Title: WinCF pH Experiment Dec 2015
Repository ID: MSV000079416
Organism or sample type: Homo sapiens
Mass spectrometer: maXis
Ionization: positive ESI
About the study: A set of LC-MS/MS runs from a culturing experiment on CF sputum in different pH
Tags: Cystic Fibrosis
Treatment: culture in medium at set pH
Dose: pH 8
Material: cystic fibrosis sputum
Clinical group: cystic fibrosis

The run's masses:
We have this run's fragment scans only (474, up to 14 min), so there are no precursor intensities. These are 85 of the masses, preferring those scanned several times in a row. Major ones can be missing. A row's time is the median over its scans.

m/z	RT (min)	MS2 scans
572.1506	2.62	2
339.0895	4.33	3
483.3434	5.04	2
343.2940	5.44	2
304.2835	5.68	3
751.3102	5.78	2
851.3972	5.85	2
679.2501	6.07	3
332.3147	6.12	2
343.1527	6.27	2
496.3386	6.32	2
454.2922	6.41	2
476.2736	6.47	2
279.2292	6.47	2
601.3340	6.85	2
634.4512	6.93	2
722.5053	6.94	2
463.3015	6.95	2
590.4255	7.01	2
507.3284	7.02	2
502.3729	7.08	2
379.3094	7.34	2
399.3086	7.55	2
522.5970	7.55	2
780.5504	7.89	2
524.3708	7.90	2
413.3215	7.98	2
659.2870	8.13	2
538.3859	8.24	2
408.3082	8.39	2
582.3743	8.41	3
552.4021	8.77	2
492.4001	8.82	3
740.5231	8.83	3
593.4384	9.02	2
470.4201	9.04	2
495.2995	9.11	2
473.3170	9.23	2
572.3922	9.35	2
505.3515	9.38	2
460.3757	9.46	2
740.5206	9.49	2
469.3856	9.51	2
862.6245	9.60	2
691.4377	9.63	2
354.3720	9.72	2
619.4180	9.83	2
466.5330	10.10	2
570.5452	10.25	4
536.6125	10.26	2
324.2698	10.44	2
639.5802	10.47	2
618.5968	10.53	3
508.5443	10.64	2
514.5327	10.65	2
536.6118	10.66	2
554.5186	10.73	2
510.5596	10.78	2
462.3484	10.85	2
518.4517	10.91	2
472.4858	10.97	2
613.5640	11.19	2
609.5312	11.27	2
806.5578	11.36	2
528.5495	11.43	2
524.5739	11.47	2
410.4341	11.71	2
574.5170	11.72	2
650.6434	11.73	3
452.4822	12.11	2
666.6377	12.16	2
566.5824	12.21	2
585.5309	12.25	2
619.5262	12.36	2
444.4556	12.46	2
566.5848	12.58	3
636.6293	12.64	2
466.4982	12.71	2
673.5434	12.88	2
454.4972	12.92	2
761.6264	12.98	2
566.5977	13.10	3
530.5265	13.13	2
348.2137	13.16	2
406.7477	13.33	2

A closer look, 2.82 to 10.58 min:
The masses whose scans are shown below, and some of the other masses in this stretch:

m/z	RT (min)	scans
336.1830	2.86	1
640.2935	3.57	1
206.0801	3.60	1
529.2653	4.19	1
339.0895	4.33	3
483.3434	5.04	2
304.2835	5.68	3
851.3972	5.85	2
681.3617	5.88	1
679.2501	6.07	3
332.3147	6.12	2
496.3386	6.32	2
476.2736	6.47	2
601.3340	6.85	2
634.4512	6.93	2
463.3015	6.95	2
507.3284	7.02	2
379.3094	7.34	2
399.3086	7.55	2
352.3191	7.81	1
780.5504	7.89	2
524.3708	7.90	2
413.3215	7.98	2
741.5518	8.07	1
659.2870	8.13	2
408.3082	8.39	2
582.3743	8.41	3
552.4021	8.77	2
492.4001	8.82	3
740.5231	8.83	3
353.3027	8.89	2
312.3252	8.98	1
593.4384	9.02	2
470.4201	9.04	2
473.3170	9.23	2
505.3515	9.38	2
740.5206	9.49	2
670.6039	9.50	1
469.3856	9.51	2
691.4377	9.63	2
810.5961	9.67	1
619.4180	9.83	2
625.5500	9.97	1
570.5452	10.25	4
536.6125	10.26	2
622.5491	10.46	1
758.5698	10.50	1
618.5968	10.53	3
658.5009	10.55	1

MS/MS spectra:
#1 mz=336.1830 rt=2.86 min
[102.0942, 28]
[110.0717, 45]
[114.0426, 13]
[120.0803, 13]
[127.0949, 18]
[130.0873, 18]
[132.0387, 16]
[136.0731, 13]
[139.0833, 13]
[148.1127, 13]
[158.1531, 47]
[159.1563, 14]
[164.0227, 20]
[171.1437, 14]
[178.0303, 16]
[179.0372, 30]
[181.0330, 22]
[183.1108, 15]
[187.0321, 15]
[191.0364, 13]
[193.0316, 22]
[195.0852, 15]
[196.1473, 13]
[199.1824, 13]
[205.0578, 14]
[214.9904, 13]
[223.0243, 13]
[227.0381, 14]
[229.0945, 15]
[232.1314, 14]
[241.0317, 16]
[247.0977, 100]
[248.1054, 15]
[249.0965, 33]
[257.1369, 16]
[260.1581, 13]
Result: Tentatively Hydroxychloroquine, CCN(CCO)CCCC(C)Nc1ccnc2cc(Cl)ccc12 (C18H26ClN3O, [M+H]+). Much of the strong signal is not assigned to this ion.

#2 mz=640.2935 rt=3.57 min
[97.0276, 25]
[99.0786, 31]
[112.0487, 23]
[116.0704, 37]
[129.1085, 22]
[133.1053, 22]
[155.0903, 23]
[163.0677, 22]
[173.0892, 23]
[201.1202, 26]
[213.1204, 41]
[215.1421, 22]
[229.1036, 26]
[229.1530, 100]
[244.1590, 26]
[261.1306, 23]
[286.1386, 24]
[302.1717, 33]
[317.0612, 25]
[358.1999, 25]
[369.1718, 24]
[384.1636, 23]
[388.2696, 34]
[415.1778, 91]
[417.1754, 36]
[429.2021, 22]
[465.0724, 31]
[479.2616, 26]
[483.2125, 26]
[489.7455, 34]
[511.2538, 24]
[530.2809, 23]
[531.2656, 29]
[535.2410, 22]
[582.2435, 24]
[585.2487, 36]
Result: Precursor loses C5H7NO3 to 511.2538. Low-mass fragments fit 116.0704 C5H10NO2+.

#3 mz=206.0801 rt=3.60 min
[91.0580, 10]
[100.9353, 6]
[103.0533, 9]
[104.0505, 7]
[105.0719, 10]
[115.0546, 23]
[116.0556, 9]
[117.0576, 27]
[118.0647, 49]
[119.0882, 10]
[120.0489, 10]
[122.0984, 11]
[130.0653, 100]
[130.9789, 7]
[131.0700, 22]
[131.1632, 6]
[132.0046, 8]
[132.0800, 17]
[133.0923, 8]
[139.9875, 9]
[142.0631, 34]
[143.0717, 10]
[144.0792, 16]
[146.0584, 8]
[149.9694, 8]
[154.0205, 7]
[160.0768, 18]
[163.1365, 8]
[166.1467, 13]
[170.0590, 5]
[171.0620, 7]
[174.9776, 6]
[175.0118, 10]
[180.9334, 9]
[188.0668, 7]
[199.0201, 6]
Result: Tentatively Indolelactic acid, O=C(O)C(O)Cc1c[nH]c2ccccc12 (C11H11NO3, [M+H]+). (p = 0.61). Likely class: Indoles and derivatives.
Candidates for C11H11NO3 [M+H]+, with the chance of each:
  Indolelactic acid, O=C(O)C(O)Cc1c[nH]c2ccccc12: 0.61
  2-hydroxy-3-(1H-indol-6-yl)propanoic acid, O=C(O)C(O)Cc1ccc2cc[nH]c2c1: 0.10
  2-hydroxy-3-(1H-indol-5-yl)propanoic acid, O=C(O)C(O)Cc1ccc2[nH]ccc2c1: 0.05
  none of these: 0.24
Peak assignments:
  103.0533 = C8H7+
  115.0546 = C9H7+ (loss of C2H5NO3)
  117.0576 = C8H7N+•
  118.0647 = C8H8N+ (loss of C3H4O3)
  130.0653 = C9H8N+ (loss of C2H4O3)
  132.0800 = C9H10N+ (loss of C2H2O3)
  144.0792 = C10H10N+ (loss of CH2O3)
  146.0584 = C9H8NO+ (loss of C2H4O2)
  170.0590 = C11H8NO+ (loss of 2 H2O)

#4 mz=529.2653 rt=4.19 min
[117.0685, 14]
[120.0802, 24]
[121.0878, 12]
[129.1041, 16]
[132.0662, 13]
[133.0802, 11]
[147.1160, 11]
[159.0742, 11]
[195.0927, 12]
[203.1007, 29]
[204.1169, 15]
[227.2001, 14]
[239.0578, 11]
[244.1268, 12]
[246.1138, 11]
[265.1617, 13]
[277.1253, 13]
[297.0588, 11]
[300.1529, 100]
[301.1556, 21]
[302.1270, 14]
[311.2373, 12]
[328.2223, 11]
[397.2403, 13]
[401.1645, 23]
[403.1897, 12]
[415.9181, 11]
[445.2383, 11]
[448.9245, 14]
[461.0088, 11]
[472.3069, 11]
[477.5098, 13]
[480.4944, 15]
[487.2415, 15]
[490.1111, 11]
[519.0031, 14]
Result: Low-mass fragments fit 147.1160 C11H15+, 120.0802 C8H10N+.

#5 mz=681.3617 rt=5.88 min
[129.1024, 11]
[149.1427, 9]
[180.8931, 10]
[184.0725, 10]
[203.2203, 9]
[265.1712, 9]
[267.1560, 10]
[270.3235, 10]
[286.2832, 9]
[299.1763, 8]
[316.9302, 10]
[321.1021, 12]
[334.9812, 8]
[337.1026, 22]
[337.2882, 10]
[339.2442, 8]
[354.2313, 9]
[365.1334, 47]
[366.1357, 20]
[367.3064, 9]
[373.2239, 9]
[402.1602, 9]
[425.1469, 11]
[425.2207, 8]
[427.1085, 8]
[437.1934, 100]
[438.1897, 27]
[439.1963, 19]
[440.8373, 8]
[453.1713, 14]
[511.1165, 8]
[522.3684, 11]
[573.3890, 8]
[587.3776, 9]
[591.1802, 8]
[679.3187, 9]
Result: Low-mass fragments fit 129.1024 C6H13N2O+.

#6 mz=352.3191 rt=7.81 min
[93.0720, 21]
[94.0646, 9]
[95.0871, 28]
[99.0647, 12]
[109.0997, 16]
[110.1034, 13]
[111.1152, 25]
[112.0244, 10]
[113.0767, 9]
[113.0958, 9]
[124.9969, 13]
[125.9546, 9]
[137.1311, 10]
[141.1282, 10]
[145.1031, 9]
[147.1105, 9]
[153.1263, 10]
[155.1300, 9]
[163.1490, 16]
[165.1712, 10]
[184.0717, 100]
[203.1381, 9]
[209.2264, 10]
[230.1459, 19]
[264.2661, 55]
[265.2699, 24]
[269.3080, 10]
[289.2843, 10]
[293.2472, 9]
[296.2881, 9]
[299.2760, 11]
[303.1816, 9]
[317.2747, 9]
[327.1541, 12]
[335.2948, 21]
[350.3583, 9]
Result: Precursor loses NH3 to 335.2948. Low-mass fragments fit 111.1152 C8H15+, 94.0646 C6H8N+.

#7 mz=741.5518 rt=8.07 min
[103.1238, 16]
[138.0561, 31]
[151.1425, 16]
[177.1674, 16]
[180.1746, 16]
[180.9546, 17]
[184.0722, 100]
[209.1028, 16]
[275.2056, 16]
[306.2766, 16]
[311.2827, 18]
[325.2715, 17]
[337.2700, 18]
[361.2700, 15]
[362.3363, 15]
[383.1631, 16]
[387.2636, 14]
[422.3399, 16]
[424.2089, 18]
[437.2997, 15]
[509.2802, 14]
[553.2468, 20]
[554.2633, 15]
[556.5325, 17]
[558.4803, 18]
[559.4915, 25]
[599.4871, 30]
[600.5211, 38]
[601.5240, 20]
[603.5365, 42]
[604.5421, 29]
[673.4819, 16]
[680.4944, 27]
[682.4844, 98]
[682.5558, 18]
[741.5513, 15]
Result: Best ion formula, uncertain: C41H78N2O7P+. A better scan would help confirm this.

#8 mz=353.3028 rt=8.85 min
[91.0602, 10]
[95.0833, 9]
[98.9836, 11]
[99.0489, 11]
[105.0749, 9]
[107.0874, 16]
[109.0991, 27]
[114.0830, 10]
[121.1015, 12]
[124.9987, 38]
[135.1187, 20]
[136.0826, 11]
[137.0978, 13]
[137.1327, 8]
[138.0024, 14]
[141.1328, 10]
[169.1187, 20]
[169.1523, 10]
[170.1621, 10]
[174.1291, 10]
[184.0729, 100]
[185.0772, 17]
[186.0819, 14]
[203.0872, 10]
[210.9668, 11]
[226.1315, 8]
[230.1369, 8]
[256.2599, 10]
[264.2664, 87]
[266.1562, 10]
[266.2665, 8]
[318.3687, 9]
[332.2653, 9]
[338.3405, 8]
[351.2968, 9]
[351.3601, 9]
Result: Low-mass fragments fit 137.1327 C10H17+, 121.1015 C9H13+.

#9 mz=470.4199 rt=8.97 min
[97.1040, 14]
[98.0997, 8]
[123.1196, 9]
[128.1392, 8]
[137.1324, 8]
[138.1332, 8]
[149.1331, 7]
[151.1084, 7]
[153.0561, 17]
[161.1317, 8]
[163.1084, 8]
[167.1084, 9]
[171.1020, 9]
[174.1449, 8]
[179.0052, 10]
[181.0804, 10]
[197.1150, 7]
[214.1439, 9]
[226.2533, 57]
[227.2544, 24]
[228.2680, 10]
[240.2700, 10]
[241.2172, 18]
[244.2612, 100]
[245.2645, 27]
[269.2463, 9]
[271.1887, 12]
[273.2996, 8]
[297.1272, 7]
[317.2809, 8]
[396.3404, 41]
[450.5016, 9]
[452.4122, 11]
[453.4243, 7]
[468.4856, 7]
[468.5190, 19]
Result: Best ion formula, uncertain: C28H56NO4+. A better scan would help confirm this.

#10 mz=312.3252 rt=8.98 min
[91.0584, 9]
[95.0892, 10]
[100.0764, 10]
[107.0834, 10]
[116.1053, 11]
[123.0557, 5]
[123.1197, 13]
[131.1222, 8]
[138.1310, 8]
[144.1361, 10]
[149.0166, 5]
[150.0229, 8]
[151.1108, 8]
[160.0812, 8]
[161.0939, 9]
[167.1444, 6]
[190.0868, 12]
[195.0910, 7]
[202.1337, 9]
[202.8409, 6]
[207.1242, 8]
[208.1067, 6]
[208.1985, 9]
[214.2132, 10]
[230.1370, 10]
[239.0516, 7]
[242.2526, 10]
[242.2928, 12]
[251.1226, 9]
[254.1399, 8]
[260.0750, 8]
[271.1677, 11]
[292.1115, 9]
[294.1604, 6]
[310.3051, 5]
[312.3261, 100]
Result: Best ion formula, uncertain: C20H42NO+. A better scan would help confirm this.

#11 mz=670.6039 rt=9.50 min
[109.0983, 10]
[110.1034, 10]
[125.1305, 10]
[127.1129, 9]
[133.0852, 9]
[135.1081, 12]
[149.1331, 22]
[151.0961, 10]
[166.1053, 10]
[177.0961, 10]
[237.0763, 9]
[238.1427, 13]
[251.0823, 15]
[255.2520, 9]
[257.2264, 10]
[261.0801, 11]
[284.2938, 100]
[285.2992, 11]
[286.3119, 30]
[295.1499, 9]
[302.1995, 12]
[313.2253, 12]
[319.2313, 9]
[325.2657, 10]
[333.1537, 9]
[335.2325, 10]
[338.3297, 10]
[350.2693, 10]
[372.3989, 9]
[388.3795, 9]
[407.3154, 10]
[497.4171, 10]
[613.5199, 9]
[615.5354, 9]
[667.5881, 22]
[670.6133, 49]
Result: Best ion formula, uncertain: C42H81NNaO3+. This ion alone may not settle the call.

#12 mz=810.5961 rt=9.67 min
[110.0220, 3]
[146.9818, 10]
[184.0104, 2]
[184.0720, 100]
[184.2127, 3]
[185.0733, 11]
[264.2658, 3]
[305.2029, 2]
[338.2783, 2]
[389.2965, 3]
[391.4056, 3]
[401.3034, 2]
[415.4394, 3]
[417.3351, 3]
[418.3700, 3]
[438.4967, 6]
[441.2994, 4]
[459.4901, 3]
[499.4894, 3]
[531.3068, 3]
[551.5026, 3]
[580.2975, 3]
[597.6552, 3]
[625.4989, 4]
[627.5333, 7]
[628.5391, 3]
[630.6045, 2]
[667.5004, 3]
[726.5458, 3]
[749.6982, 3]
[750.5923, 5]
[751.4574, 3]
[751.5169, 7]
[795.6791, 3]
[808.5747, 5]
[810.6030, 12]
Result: Probably PC 38:4, C46H84NO8P, as [M+H]+. (p = 0.82).
Peak assignments:
  184.0720 = C5H15NO4P+
  441.2994 = C28H41O4+
  627.5333 = C41H71O4+
  810.6030 = precursor

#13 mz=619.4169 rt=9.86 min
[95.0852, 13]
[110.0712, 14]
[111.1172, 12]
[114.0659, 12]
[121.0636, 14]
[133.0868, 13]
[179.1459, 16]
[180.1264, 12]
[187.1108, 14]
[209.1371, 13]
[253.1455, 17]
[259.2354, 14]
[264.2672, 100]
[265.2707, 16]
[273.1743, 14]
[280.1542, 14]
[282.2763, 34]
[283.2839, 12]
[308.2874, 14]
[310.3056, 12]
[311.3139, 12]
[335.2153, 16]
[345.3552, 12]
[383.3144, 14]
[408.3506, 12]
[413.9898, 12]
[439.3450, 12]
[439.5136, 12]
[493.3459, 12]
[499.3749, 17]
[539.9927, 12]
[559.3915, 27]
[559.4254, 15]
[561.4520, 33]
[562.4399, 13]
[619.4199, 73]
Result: Low-mass fragments fit 111.1172 C8H15+, 95.0852 C7H11+.

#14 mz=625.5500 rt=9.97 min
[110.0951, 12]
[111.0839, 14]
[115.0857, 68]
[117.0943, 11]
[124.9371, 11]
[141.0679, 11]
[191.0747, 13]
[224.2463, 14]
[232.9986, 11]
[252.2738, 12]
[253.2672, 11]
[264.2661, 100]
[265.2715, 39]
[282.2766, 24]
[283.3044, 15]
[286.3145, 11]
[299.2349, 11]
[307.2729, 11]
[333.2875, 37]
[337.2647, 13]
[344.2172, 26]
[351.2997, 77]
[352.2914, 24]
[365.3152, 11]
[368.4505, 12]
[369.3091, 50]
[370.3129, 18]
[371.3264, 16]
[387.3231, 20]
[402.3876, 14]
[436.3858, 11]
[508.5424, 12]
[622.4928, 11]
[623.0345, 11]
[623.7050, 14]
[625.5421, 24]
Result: Low-mass fragments fit 115.0857 C5H11N2O+. Formula candidates: C37H73N2O5+, score 0.13.

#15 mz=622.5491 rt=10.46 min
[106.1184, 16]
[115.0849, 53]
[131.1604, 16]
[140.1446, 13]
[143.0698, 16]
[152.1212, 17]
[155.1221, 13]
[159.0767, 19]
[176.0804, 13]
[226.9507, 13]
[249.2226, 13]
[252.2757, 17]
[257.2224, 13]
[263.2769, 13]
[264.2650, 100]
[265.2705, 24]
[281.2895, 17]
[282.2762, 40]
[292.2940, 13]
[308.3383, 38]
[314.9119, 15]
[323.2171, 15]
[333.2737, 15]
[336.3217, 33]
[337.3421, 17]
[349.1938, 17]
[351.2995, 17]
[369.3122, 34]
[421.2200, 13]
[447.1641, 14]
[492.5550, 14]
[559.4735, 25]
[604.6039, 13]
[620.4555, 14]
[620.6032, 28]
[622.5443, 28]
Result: Best ion formula, uncertain: C42H72NO2+. A better scan would help confirm this. Much of the strong signal is not assigned to this ion.

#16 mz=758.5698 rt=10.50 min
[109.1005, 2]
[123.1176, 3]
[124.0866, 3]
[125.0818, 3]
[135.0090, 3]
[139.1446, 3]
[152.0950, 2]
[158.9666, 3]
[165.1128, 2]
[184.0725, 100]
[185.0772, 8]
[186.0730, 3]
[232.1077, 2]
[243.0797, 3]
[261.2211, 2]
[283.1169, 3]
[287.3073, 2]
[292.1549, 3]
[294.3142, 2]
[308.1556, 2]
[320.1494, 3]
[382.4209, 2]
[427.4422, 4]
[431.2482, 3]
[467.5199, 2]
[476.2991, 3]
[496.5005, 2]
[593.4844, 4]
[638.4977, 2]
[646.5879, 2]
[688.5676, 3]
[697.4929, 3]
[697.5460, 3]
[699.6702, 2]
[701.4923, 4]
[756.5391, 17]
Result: Best ion formula, uncertain: C42H81NO8P+. A better scan would help confirm this. (p = 0.53).
Peak assignments:
  184.0725 = C5H15NO4P+

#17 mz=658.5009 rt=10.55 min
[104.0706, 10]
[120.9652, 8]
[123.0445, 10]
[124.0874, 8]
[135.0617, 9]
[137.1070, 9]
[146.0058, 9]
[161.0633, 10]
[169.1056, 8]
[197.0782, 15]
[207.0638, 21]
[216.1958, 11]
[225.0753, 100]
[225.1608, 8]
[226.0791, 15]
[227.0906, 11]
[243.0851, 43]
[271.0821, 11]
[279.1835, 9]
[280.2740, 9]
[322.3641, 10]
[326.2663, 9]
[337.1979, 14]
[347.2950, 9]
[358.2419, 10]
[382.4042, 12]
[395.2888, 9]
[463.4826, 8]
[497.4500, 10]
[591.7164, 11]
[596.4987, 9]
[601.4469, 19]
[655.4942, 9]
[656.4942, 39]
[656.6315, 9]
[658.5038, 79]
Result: Low-mass fragments fit 137.1070 C8H13N2+, 123.0445 C7H7O2+, 104.0706 C4H10NO2+.

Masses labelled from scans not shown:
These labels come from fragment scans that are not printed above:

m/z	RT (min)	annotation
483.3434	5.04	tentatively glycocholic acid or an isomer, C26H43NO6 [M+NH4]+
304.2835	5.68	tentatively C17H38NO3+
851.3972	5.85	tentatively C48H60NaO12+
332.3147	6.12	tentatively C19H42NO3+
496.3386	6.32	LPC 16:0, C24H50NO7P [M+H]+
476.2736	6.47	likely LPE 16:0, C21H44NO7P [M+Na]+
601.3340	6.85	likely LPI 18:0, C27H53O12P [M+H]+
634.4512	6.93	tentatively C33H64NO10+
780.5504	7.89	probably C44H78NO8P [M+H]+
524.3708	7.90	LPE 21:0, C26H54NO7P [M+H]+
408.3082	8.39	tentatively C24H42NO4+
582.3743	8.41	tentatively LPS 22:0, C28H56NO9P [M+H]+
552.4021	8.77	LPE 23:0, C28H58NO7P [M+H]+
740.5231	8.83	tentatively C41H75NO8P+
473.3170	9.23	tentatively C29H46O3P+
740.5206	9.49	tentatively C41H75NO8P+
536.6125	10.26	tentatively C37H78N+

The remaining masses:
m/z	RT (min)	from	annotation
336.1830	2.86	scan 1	tentatively Hydroxychloroquine, C18H26ClN3O [M+H]+ (the spectrum may be mixed)
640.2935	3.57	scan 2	not assigned
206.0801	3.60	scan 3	tentatively Indolelactic acid, C11H11NO3 [M+H]+
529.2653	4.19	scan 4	not assigned
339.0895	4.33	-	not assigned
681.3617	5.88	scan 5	not assigned
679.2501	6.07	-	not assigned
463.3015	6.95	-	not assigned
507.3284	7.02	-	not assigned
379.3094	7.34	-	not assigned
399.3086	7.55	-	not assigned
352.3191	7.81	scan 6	not assigned
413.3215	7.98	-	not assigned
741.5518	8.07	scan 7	tentatively C41H78N2O7P+
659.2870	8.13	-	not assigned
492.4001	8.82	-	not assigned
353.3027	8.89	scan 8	not assigned
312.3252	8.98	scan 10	tentatively C20H42NO+
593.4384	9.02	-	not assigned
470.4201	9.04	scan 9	tentatively C28H56NO4+
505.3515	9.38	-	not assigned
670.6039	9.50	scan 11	tentatively C42H81NNaO3+
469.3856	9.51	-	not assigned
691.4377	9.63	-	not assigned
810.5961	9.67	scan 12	likely PC 38:4, C46H84NO8P [M+H]+
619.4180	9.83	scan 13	not assigned
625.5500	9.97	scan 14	not assigned
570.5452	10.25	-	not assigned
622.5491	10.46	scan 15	tentatively C42H72NO2+ (the spectrum may be mixed)
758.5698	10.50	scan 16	tentatively C42H81NO8P+
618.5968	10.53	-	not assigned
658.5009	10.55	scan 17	not assigned